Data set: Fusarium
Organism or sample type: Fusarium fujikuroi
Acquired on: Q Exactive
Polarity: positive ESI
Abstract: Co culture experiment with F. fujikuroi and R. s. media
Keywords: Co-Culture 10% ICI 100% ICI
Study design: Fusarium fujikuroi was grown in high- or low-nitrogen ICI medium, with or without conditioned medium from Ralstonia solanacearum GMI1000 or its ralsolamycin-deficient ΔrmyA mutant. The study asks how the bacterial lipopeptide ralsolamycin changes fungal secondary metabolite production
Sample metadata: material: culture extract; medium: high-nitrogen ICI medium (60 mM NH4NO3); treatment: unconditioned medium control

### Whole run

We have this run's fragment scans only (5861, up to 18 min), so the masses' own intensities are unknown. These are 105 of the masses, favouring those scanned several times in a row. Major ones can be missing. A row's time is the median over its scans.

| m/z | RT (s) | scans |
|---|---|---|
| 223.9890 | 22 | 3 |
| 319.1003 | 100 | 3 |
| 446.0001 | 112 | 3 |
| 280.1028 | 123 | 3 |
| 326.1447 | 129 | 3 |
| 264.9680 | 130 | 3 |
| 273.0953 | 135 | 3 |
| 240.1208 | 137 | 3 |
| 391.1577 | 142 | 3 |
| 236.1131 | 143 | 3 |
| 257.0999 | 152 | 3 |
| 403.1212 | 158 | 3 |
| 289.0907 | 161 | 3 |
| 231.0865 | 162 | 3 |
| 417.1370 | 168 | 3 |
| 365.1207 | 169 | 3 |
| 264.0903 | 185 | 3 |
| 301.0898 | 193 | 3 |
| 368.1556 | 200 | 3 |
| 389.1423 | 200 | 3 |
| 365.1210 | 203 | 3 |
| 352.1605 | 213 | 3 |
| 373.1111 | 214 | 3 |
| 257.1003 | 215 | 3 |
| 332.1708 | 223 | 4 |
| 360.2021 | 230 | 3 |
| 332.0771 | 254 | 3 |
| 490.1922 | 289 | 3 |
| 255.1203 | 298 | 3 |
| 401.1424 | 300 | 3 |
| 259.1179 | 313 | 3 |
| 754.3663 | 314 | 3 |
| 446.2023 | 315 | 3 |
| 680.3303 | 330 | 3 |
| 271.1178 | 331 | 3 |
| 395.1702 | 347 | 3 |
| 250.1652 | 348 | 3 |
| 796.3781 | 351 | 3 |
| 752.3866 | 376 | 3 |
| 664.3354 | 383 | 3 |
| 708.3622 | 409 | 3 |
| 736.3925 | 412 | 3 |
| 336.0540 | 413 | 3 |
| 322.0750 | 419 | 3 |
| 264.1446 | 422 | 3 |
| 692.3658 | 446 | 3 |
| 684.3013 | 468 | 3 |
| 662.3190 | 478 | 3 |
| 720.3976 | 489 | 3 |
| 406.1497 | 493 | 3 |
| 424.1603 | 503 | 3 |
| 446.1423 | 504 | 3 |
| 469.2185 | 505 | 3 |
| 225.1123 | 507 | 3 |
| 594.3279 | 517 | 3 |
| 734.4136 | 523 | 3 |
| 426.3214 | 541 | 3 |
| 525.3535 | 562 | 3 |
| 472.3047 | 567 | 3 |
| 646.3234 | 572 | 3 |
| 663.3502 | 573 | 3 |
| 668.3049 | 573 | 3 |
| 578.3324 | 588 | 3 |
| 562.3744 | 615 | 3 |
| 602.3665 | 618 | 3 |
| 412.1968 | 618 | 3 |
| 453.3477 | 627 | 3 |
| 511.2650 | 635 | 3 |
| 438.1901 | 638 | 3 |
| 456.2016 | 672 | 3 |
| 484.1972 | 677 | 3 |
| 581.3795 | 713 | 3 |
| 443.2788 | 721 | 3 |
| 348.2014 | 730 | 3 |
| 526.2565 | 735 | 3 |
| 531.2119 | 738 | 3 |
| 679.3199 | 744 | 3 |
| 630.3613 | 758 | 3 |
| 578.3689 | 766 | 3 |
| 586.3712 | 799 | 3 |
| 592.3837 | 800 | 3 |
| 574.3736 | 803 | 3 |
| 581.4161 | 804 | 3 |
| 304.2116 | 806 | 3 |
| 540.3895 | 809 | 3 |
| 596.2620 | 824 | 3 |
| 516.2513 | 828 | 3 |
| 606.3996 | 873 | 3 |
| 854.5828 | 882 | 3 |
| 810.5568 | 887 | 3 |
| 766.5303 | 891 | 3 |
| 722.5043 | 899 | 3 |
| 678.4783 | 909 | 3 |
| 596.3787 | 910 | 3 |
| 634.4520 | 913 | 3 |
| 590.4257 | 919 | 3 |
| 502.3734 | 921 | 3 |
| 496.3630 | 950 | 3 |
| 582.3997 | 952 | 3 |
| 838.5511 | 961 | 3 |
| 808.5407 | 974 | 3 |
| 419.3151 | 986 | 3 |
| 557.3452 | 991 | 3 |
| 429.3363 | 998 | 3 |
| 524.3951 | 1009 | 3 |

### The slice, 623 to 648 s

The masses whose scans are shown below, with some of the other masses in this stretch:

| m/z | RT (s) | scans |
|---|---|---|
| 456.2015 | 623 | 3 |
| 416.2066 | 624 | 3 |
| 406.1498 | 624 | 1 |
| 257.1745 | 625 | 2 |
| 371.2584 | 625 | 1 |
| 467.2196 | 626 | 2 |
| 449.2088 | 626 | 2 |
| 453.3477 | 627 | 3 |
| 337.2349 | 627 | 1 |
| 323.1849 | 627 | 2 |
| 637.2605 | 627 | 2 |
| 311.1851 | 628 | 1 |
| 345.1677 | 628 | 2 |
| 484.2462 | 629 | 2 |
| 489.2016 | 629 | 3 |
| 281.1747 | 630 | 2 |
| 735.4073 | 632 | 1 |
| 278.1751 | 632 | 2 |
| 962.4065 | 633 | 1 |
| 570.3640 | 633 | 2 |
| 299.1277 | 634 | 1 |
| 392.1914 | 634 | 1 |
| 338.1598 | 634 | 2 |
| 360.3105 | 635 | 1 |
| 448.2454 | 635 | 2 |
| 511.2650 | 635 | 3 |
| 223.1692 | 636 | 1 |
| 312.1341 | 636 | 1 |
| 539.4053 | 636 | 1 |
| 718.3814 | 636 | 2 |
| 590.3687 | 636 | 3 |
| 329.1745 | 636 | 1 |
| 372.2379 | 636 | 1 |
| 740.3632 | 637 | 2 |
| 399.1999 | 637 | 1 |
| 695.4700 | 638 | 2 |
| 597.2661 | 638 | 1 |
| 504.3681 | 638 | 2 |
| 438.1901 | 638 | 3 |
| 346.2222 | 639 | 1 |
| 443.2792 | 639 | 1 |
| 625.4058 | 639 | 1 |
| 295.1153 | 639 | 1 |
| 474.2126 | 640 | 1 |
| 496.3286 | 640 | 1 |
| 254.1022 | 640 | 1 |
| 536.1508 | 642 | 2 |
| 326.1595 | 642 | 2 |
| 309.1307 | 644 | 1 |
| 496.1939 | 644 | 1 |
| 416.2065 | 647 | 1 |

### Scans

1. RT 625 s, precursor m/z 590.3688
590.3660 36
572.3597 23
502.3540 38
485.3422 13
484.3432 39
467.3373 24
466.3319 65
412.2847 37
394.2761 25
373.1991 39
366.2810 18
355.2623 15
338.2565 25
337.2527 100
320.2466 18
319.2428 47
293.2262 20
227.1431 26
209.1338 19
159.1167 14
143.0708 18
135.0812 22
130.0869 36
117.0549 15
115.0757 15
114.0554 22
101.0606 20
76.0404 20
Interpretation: C33H52NO8+; most likely C33H51NO8 as [M+H]+. No structure assigned.
Candidates for C33H51NO8 [M+H]+, with the chance of each:
CC(CCC(=O)NCC(=O)O)C1CCC2C3C(=O)CC4CC(OC(=O)CCCCCC(=O)O)CCC4(C)C3CCC12C (in silico), p=0.10
other, p=0.90
Annotated peaks:
m/z 76.0404 C2H6NO2+
m/z 101.0606 C5H9O2+
m/z 114.0554 C5H8NO2+
m/z 115.0757 C6H11O2+
m/z 117.0549 C5H9O3+
m/z 130.0869 C6H12NO2+
m/z 135.0812 C9H11O+
m/z 159.1167 C12H15+
m/z 209.1338 C16H17+
m/z 227.1431 C16H19O+
m/z 293.2262 C22H29+
m/z 319.2428 C24H31+
m/z 337.2527 C24H33O+
m/z 355.2623 C24H35O2+
m/z 366.2810 C25H36NO+
m/z 394.2761 C26H36NO2+
m/z 412.2847 C26H38NO3+
m/z 466.3319 C30H44NO3+
m/z 484.3432 C30H46NO4+
m/z 502.3540 C30H48NO5+ (loss of C3H4O3)
m/z 572.3597 C33H50NO7+ (loss of H2O)
m/z 590.3660 C33H52NO8+ precursor

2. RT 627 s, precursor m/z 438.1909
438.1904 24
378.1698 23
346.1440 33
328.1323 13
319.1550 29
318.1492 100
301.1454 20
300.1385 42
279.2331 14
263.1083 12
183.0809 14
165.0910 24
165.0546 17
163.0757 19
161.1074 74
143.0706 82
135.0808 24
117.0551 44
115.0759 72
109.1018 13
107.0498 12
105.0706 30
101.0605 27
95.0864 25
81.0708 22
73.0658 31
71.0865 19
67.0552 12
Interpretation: C25H28NO6+; most likely C25H27NO6 as [M+H]+. No structure assigned. This scan alone may not settle the call.
Annotated peaks:
m/z 67.0552 C5H7+
m/z 71.0865 C5H11+
m/z 73.0658 C4H9O+
m/z 81.0708 C6H9+
m/z 95.0864 C7H11+
m/z 101.0605 C5H9O2+
m/z 105.0706 C8H9+
m/z 107.0498 C7H7O+
m/z 109.1018 C8H13+
m/z 115.0759 C6H11O2+
m/z 117.0551 C5H9O3+
m/z 135.0808 C9H11O+
m/z 163.0757 C10H11O2+
m/z 165.0546 C9H9O3+
m/z 165.0910 C10H13O2+
m/z 183.0809 C13H11O+
m/z 263.1083 C18H15O2+
m/z 300.1385 C21H18NO+
m/z 301.1454 C18H21O4+
m/z 318.1492 C21H20NO2+
m/z 328.1323 C19H20O5+•
m/z 346.1440 C22H20NO3+ (loss of C3H8O3)
m/z 378.1698 C23H24NO4+ (loss of C2H4O2)
m/z 438.1904 C25H28NO6+ precursor

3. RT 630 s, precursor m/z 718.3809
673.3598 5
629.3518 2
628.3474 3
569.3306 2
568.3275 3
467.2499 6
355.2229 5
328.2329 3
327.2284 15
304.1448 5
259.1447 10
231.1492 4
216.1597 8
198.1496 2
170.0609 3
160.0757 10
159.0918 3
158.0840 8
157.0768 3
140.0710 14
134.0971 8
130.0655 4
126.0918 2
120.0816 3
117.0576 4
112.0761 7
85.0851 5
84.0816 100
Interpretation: Ion formula probably C39H52N5O8+. This ion alone may not settle the call.
Annotated peaks:
m/z 84.0816 C5H10N+
m/z 112.0761 C6H10NO+
m/z 130.0655 C9H8N+
m/z 134.0971 C9H12N+
m/z 140.0710 C7H10NO2+
m/z 160.0757 C10H10NO+
m/z 216.1597 C11H22NO3+
m/z 259.1447 C15H19N2O2+
m/z 304.1448 C19H18N3O+
m/z 327.2284 C17H31N2O4+
m/z 355.2229 C18H31N2O5+
m/z 467.2499 C22H35N4O7+
m/z 673.3598 C38H49N4O7+ (loss of CH3NO)

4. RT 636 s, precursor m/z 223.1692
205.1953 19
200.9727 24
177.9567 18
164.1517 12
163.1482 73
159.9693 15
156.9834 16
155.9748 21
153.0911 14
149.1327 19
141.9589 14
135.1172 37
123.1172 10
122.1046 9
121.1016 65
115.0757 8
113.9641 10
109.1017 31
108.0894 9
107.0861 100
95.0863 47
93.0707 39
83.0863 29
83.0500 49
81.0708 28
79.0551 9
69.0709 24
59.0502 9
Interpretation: C14H23O2+; most likely C14H22O2 as [M+H]+. No structure assigned.
Annotated peaks:
m/z 59.0502 C3H7O+
m/z 69.0709 C5H9+
m/z 79.0551 C6H7+
m/z 81.0708 C6H9+
m/z 83.0500 C5H7O+
m/z 83.0863 C6H11+
m/z 93.0707 C7H9+
m/z 95.0863 C7H11+
m/z 107.0861 C8H11+
m/z 109.1017 C8H13+
m/z 115.0757 C6H11O2+
m/z 121.1016 C9H13+
m/z 123.1172 C9H15+
m/z 135.1172 C10H15+ (loss of C4H8O2)
m/z 149.1327 C11H17+ (loss of C3H6O2)
m/z 153.0911 C9H13O2+ (loss of C5H10)
m/z 163.1482 C12H19+ (loss of C2H4O2)

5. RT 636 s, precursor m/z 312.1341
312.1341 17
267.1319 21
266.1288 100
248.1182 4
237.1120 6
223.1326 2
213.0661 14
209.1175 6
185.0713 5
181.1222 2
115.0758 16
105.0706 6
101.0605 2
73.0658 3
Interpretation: C17H18N3O3+; most likely C17H17N3O3 as [M+H]+. No structure assigned.
Candidates for C17H17N3O3 [M+H]+, with the chance of each:
CC(C)C(NC(=O)c1cc2c(cn1)[nH]c1ccccc12)C(=O)O, p=0.31
CC(C)C(NC(=O)c1nccc2c1[nH]c1ccccc12)C(=O)O (in silico), p=0.09
other, p=0.60
Annotated peaks:
m/z 105.0706 C8H9+
m/z 115.0758 C6H11O2+
m/z 185.0713 C11H9N2O+
m/z 213.0661 C12H9N2O2+ (loss of C5H9NO)
m/z 266.1288 C16H16N3O+ (loss of CH2O2)
m/z 312.1341 C17H18N3O3+ precursor

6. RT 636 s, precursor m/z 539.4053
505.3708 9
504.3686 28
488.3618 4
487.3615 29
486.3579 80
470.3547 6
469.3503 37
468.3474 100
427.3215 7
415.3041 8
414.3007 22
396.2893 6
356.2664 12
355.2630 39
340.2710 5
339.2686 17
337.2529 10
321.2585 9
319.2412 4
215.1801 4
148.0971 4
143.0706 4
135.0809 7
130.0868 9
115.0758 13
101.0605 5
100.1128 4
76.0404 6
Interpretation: C30H55N2O6+; most likely C30H51NO6 as [M+NH4]+. No structure assigned. Likely class: Steroids and steroid derivatives.
Annotated peaks:
m/z 76.0404 C2H6NO2+
m/z 100.1128 C6H14N+
m/z 101.0605 C5H9O2+
m/z 115.0758 C6H11O2+
m/z 130.0868 C6H12NO2+
m/z 135.0809 C9H11O+
m/z 215.1801 C16H23+
m/z 427.3215 C28H43O3+
m/z 468.3474 C30H46NO3+
m/z 486.3579 C30H48NO4+ (loss of 2 H2O + NH3)
m/z 504.3686 C30H50NO5+ (loss of H2O + NH3)

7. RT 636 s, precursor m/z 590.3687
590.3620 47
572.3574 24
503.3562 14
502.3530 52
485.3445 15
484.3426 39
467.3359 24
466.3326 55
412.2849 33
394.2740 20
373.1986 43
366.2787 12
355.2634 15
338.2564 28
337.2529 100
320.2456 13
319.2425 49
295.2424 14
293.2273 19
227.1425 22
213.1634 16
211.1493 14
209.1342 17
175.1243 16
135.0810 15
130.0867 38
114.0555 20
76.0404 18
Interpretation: C33H52NO8+; most likely C33H51NO8 as [M+H]+. No structure assigned.
Candidates for C33H51NO8 [M+H]+, with the chance of each:
CC(CCC(=O)NCC(=O)O)C1CCC2C3C(=O)CC4CC(OC(=O)CCCCCC(=O)O)CCC4(C)C3CCC12C (in silico), p=0.10
other, p=0.90
Annotated peaks:
m/z 76.0404 C2H6NO2+
m/z 114.0555 C5H8NO2+
m/z 130.0867 C6H12NO2+
m/z 135.0810 C9H11O+
m/z 211.1493 C16H19+
m/z 213.1634 C16H21+
m/z 227.1425 C16H19O+
m/z 293.2273 C22H29+
m/z 295.2424 C22H31+
m/z 319.2425 C24H31+
m/z 337.2529 C24H33O+
m/z 355.2634 C24H35O2+
m/z 366.2787 C25H36NO+
m/z 394.2740 C26H36NO2+
m/z 412.2849 C26H38NO3+
m/z 466.3326 C30H44NO3+
m/z 484.3426 C30H46NO4+
m/z 502.3530 C30H48NO5+ (loss of C3H4O3)
m/z 572.3574 C33H50NO7+ (loss of H2O)

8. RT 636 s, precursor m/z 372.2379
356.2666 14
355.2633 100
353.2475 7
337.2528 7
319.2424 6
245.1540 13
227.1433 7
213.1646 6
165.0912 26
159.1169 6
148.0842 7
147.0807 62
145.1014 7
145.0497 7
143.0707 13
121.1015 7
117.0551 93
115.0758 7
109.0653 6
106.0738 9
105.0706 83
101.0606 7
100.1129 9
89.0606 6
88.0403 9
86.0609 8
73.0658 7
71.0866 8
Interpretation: Ion formula probably C19H34NO6+.
Annotated peaks:
m/z 71.0866 C5H11+
m/z 73.0658 C4H9O+
m/z 89.0606 C4H9O2+
m/z 101.0606 C5H9O2+
m/z 105.0706 C8H9+
m/z 109.0653 C7H9O+
m/z 115.0758 C6H11O2+
m/z 117.0551 C5H9O3+
m/z 121.1015 C9H13+
m/z 145.0497 C6H9O4+
m/z 145.1014 C11H13+
m/z 147.0807 C10H11O+
m/z 159.1169 C12H15+
m/z 165.0912 C10H13O2+
m/z 213.1646 C16H21+
m/z 227.1433 C16H19O+
m/z 245.1540 C16H21O2+

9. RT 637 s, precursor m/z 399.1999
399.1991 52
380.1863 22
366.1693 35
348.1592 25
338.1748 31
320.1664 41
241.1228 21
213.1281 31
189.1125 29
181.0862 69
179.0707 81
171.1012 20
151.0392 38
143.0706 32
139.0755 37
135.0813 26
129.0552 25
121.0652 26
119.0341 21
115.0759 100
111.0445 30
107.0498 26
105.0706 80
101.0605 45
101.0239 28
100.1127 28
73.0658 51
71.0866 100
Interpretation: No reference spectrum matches. Formula: undetermined. Fragments with one fitting formula: 135.0813 C9H11O+, 129.0552 C6H9O3+, 121.0652 C8H9O+, 115.0759 C6H11O2+, 111.0445 C6H7O2+, 107.0498 C7H7O+, 105.0706 C8H9+, 101.0605 C5H9O2+, 101.0239 C4H5O3+, 100.1127 C6H14N+.

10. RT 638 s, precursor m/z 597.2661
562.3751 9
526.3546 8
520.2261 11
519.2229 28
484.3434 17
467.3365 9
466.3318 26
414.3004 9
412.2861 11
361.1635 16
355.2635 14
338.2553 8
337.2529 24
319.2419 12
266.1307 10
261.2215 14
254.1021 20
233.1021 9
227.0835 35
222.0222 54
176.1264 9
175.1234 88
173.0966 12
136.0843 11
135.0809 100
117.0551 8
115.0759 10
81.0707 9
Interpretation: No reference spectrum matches. Formula: undetermined. Neutral losses: C6H6 to 519.2229. Fragments with one fitting formula: 135.0809 C9H11O+, 117.0551 C5H9O3+, 115.0759 C6H11O2+, 81.0707 C6H9+.

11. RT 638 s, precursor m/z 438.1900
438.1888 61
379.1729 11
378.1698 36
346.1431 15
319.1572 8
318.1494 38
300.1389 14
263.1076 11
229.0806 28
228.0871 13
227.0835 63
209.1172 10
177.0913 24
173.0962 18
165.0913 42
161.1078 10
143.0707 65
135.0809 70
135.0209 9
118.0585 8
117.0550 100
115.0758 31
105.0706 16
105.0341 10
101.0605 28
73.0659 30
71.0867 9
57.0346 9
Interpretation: C23H29NNaO6+; most likely C23H29NO6 as [M+Na]+. No structure assigned. This scan alone may not settle the call.
Candidates for C23H29NO6 [M+Na]+, with the chance of each:
CC=C(C=C(C)C=C(C)C=CC=C(C)C(=O)C1C(=O)NC2(O)CCOC12)C(=O)OC, p=0.29
other, p=0.71
Annotated peaks:
m/z 57.0346 C3H5O+
m/z 71.0867 C5H11+
m/z 73.0659 C4H9O+
m/z 101.0605 C5H9O2+
m/z 105.0341 C7H5O+
m/z 105.0706 C8H9+
m/z 115.0758 C6H11O2+
m/z 117.0550 C5H9O3+
m/z 135.0809 C9H11O+
m/z 165.0913 C10H13O2+
m/z 173.0962 C12H13O+
m/z 177.0913 C11H13O2+
m/z 209.1172 C12H17O3+
m/z 263.1076 C18H15O2+
m/z 300.1389 C21H18NO+
m/z 318.1494 C21H20NO2+
m/z 438.1888 C23H29NNaO6+ precursor

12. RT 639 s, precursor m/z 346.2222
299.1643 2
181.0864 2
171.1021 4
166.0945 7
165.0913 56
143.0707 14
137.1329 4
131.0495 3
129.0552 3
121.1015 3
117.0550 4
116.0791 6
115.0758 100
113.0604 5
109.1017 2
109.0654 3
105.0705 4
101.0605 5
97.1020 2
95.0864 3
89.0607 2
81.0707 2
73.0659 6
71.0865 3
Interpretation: C17H32NO6+; most likely C17H28O6 as [M+NH4]+. No structure assigned.
Annotated peaks:
m/z 73.0659 C4H9O+
m/z 101.0605 C5H9O2+
m/z 105.0705 C8H9+
m/z 113.0604 C6H9O2+
m/z 115.0758 C6H11O2+
m/z 165.0913 C10H13O2+
m/z 171.1021 C9H15O3+

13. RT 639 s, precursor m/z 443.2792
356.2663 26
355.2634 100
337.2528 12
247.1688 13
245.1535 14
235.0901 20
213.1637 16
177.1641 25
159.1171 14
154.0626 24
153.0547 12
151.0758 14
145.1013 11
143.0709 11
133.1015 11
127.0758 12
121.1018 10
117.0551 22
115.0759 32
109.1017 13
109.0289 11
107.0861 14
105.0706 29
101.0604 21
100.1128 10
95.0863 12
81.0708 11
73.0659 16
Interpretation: Ion formula probably C27H39O5+.
Candidates for C27H42O7 [M+H-2H2O]+, with the chance of each:
CC(=O)C(=O)OC1CCC2(C)C(C1)CC(O)C1C2CC(O)C2(C)C(C(C)CCC(=O)O)CCC12, p=0.22
COC(=O)CCC(C)C1CCC2C3C(OC=O)CC4CC(O)CCC4(C)C3CC(OC=O)C12C, p=0.04
other, p=0.74
Annotated peaks:
m/z 73.0659 C4H9O+
m/z 81.0708 C6H9+
m/z 95.0863 C7H11+
m/z 101.0604 C5H9O2+
m/z 105.0706 C8H9+
m/z 107.0861 C8H11+
m/z 109.0289 C6H5O2+
m/z 109.1017 C8H13+
m/z 115.0759 C6H11O2+
m/z 117.0551 C5H9O3+
m/z 121.1018 C9H13+
m/z 127.0758 C7H11O2+
m/z 133.1015 C10H13+
m/z 145.1013 C11H13+
m/z 151.0758 C9H11O2+
m/z 153.0547 C8H9O3+
m/z 154.0626 C8H10O3+•
m/z 159.1171 C12H15+
m/z 177.1641 C13H21+
m/z 213.1637 C16H21+
m/z 245.1535 C16H21O2+
m/z 247.1688 C16H23O2+
m/z 337.2528 C24H33O+
m/z 355.2634 C24H35O2+ (loss of C3H4O3)

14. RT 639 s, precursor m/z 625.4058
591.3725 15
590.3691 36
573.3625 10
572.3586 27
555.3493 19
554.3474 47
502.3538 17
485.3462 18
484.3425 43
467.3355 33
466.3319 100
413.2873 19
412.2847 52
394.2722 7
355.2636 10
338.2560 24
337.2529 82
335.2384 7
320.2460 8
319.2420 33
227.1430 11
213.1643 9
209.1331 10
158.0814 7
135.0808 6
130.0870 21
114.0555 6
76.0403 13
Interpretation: C33H57N2O9+; most likely C33H53NO9 as [M+NH4]+. No structure assigned.
Annotated peaks:
m/z 76.0403 C2H6NO2+
m/z 114.0555 C5H8NO2+
m/z 130.0870 C6H12NO2+
m/z 135.0808 C9H11O+
m/z 158.0814 C7H12NO3+
m/z 209.1331 C16H17+
m/z 213.1643 C16H21+
m/z 227.1430 C16H19O+
m/z 319.2420 C24H31+
m/z 335.2384 C24H31O+
m/z 337.2529 C24H33O+
m/z 355.2636 C24H35O2+
m/z 412.2847 C23H40O6+•
m/z 466.3319 C30H44NO3+
m/z 484.3425 C30H46NO4+
m/z 502.3538 C30H48NO5+
m/z 554.3474 C33H48NO6+
m/z 572.3586 C33H50NO7+ (loss of 2 H2O + NH3)
m/z 590.3691 C33H52NO8+ (loss of H2O + NH3)

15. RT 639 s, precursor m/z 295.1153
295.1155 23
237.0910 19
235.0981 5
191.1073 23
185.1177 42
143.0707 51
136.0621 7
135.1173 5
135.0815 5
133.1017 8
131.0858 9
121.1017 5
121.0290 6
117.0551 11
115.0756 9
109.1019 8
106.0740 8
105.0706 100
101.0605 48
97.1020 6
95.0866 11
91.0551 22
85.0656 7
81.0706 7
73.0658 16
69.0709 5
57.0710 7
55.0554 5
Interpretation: C13H20NaO6+; most likely C13H20O6 as [M+Na]+. No structure assigned.
Annotated peaks:
m/z 55.0554 C4H7+
m/z 57.0710 C4H9+
m/z 69.0709 C5H9+
m/z 73.0658 C4H9O+
m/z 81.0706 C6H9+
m/z 85.0656 C5H9O+
m/z 91.0551 C7H7+
m/z 95.0866 C7H11+
m/z 97.1020 C7H13+
m/z 101.0605 C5H9O2+
m/z 105.0706 C8H9+
m/z 109.1019 C8H13+
m/z 115.0756 C6H11O2+
m/z 117.0551 C5H9O3+
m/z 121.0290 C7H5O2+
m/z 121.1017 C9H13+
m/z 131.0858 C10H11+
m/z 133.1017 C10H13+
m/z 135.0815 C9H11O+
m/z 135.1173 C10H15+
m/z 185.1177 C10H17O3+
m/z 191.1073 C12H15O2+
m/z 235.0981 C13H15O4+
m/z 295.1155 C13H20NaO6+ precursor

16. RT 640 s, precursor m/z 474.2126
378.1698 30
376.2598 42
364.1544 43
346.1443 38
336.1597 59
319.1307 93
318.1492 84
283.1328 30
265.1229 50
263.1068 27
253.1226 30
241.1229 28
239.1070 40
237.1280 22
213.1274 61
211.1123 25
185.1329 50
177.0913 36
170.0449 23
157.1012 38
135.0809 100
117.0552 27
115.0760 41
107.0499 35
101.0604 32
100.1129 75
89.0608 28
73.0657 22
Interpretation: C25H32NO8+; most likely C25H31NO8 as [M+H]+. No structure assigned.
Candidates for C25H31NO8 [M+H]+, with the chance of each:
CC=C(C=C(C)C=C(C)C=CC=C(C)C(=O)C12OC1C(O)(CCOC(C)=O)NC2=O)C(=O)OC (in silico), p=0.10
other, p=0.90
Annotated peaks:
m/z 73.0657 C4H9O+
m/z 89.0608 C4H9O2+
m/z 100.1129 C6H14N+
m/z 101.0604 C5H9O2+
m/z 107.0499 C7H7O+
m/z 115.0760 C6H11O2+
m/z 117.0552 C5H9O3+
m/z 135.0809 C9H11O+
m/z 157.1012 C12H13+
m/z 170.0449 C7H8NO4+
m/z 177.0913 C11H13O2+
m/z 185.1329 C14H17+
m/z 211.1123 C15H15O+
m/z 213.1274 C15H17O+
m/z 237.1280 C17H17O+
m/z 239.1070 C16H15O2+
m/z 241.1229 C16H17O2+
m/z 253.1226 C17H17O2+
m/z 263.1068 C18H15O2+
m/z 265.1229 C18H17O2+
m/z 283.1328 C18H19O3+
m/z 336.1597 C21H22NO3+
m/z 346.1443 C22H20NO3+
m/z 364.1544 C22H22NO4+
m/z 378.1698 C23H24NO4+

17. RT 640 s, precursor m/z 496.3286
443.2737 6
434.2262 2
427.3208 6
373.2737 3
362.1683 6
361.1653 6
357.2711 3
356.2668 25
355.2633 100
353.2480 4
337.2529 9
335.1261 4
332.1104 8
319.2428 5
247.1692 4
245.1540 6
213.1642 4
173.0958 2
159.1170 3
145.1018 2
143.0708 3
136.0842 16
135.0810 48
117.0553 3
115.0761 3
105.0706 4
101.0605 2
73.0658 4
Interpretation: [M+NH4]+ of C27H42O7; a weak lead is CC(=O)C(=O)OC1CCC2(C)C(C1)CC(O)C1C2CC(O)C2(C)C(C(C)CCC(=O)O)CCC12 or something close to it.
Candidates for C27H42O7 [M+NH4]+, with the chance of each:
CC(=O)C(=O)OC1CCC2(C)C(C1)CC(O)C1C2CC(O)C2(C)C(C(C)CCC(=O)O)CCC12, p=0.35
COC(=O)CCC(C)C1CCC2C3C(OC=O)CC4CC(O)CCC4(C)C3CC(OC=O)C12C, p=0.03
other, p=0.62
Annotated peaks:
m/z 135.0810 C9H11O+
m/z 213.1642 C16H21+
m/z 245.1540 C16H21O2+
m/z 319.2428 C24H31+
m/z 337.2529 C24H33O+
m/z 355.2633 C24H35O2+

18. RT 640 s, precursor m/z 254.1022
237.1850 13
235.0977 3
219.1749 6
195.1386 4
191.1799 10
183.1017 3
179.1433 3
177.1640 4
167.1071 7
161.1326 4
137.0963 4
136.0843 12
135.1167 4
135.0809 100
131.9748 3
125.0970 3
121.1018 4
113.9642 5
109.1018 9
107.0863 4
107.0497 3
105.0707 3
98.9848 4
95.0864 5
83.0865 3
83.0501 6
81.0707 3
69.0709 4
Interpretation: Ion formula probably C12H16NO5+. The call may need more than this one scan.
Annotated peaks:
m/z 83.0501 C5H7O+
m/z 95.0864 C7H11+
m/z 107.0863 C8H11+
m/z 109.1018 C8H13+
m/z 121.1018 C9H13+
m/z 135.0809 C9H11O+
m/z 137.0963 C9H13O+
m/z 167.1071 C10H15O2+ (loss of C2HNO3)

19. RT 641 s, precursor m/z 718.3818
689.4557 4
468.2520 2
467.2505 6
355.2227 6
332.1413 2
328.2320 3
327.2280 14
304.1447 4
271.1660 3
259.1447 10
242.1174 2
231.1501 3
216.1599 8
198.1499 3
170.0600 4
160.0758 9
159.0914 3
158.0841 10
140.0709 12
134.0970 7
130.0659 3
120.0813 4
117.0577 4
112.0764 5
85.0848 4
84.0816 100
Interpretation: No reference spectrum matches. Formula: undetermined. Fragments with one fitting formula: 140.0709 C7H10NO2+, 134.0970 C9H12N+, 112.0764 C6H10NO+, 84.0816 C5H10N+. Possible markers: 84.0816 (lysine or pipecolate immonium).

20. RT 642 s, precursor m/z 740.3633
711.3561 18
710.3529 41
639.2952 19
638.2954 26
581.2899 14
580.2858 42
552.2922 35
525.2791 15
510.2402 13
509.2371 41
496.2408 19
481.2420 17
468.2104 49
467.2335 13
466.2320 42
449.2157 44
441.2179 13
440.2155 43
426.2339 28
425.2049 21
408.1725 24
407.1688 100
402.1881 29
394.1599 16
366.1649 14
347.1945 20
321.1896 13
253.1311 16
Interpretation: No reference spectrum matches. Formula: undetermined. Neutral losses: CH2O to 710.3529.

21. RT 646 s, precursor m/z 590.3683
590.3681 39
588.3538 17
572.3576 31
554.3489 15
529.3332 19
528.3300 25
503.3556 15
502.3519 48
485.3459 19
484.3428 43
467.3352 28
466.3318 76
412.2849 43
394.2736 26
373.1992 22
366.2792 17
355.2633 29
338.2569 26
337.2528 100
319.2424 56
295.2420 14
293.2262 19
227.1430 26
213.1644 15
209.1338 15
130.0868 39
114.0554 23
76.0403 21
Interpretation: C33H52NO8+; most likely C33H51NO8 as [M+H]+. No structure assigned. Likely class: Steroids and steroid derivatives.
Candidates for C33H51NO8 [M+H]+, with the chance of each:
CC(CCC(=O)NCC(=O)O)C1CCC2C3C(=O)CC4CC(OC(=O)CCCCCC(=O)O)CCC4(C)C3CCC12C (in silico), p=0.10
other, p=0.90
Annotated peaks:
m/z 76.0403 C2H6NO2+
m/z 114.0554 C5H8NO2+
m/z 130.0868 C6H12NO2+
m/z 209.1338 C16H17+
m/z 213.1644 C16H21+
m/z 227.1430 C16H19O+
m/z 293.2262 C22H29+
m/z 295.2420 C22H31+
m/z 319.2424 C24H31+
m/z 337.2528 C24H33O+
m/z 355.2633 C24H35O2+
m/z 366.2792 C25H36NO+
m/z 394.2736 C26H36NO2+
m/z 412.2849 C26H38NO3+
m/z 466.3318 C30H44NO3+
m/z 484.3428 C30H46NO4+
m/z 554.3489 C33H48NO6+ (loss of 2 H2O)
m/z 572.3576 C33H50NO7+ (loss of H2O)
m/z 590.3681 C33H52NO8+ precursor

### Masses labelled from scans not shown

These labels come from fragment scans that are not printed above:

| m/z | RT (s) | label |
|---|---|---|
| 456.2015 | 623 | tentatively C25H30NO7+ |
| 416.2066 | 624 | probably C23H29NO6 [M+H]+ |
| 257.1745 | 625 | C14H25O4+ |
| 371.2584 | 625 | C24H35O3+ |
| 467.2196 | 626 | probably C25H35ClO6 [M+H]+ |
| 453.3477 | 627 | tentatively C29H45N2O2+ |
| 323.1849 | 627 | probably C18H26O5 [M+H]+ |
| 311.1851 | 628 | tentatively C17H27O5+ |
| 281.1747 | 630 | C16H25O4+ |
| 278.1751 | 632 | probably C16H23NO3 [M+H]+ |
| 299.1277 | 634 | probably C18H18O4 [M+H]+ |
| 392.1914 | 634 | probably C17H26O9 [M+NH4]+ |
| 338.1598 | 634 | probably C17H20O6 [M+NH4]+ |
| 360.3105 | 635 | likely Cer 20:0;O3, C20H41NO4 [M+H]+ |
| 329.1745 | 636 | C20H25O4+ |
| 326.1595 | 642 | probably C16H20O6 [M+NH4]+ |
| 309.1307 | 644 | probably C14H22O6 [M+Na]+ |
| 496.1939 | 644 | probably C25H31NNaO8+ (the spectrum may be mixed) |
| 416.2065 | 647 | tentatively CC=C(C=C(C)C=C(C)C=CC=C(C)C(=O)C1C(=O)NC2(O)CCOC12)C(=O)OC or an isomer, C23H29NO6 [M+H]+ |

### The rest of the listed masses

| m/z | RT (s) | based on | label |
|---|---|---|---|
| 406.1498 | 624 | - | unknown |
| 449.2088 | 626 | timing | probably [M+H-H2O]+ of the molecule that gives 467.2196 (C25H35ClO6) |
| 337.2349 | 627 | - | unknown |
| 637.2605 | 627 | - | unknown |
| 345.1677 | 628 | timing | probably [M+Na]+ of the molecule that gives 323.1849 (C18H26O5) |
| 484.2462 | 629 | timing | probably [M+NH4]+ of the molecule that gives 467.2196 (C25H35ClO6) |
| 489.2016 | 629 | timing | probably [M+Na]+ of the molecule that gives 467.2196 (C25H35ClO6) |
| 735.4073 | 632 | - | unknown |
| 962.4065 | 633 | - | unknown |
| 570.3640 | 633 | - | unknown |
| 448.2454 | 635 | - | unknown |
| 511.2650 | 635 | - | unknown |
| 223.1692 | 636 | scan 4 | probably C14H22O2 [M+H]+ |
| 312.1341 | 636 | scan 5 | probably C17H17N3O3 [M+H]+ |
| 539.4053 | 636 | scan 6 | probably C30H51NO6 [M+NH4]+ |
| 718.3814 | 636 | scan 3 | tentatively C39H52N5O8+ |
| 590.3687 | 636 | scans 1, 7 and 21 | probably C33H51NO8 [M+H]+ |
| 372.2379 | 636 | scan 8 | tentatively C19H34NO6+ |
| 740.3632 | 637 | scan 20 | unknown |
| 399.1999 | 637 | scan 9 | unknown |
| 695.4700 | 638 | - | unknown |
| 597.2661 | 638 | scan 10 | unknown |
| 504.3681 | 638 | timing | probably [M+H-H2O]+ of the molecule that gives 539.4053 (C30H51NO6) |
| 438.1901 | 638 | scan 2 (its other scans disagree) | probably C25H27NO6 [M+H]+ |
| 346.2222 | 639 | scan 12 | probably C17H28O6 [M+NH4]+ |
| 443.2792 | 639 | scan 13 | tentatively C27H39O5+ |
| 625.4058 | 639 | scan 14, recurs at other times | probably C33H53NO9 [M+NH4]+ (perhaps background, or a peak's tail) |
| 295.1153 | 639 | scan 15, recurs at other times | probably C13H20O6 [M+Na]+ (perhaps background, or a peak's tail) |
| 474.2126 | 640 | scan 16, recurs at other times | probably C25H31NO8 [M+H]+ (perhaps background, or a peak's tail) |
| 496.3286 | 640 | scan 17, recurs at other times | tentatively CC(=O)C(=O)OC1CCC2(C)C(C1)CC(O)C1C2CC(O)C2(C)C(C(C)CCC(=O)O)CCC12 or an isomer, C27H42O7 [M+NH4]+ (perhaps background, or a peak's tail) |
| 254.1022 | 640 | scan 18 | tentatively C12H16NO5+ |
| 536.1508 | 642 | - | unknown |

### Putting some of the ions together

- At 626 s, 4 masses probably come from one molecule, C25H35ClO6: 467.2196 [M+H]+, 489.2016 [M+Na]+, 484.2462 [M+NH4]+ and 449.2088 [M+H-H2O]+.
- At 627 s, 2 masses probably come from one molecule, C18H26O5: 323.1849 [M+H]+ and 345.1677 [M+Na]+.
- At 636 s, 2 masses probably come from one molecule, C30H51NO6: 539.4053 [M+NH4]+ and 504.3681 [M+H-H2O]+.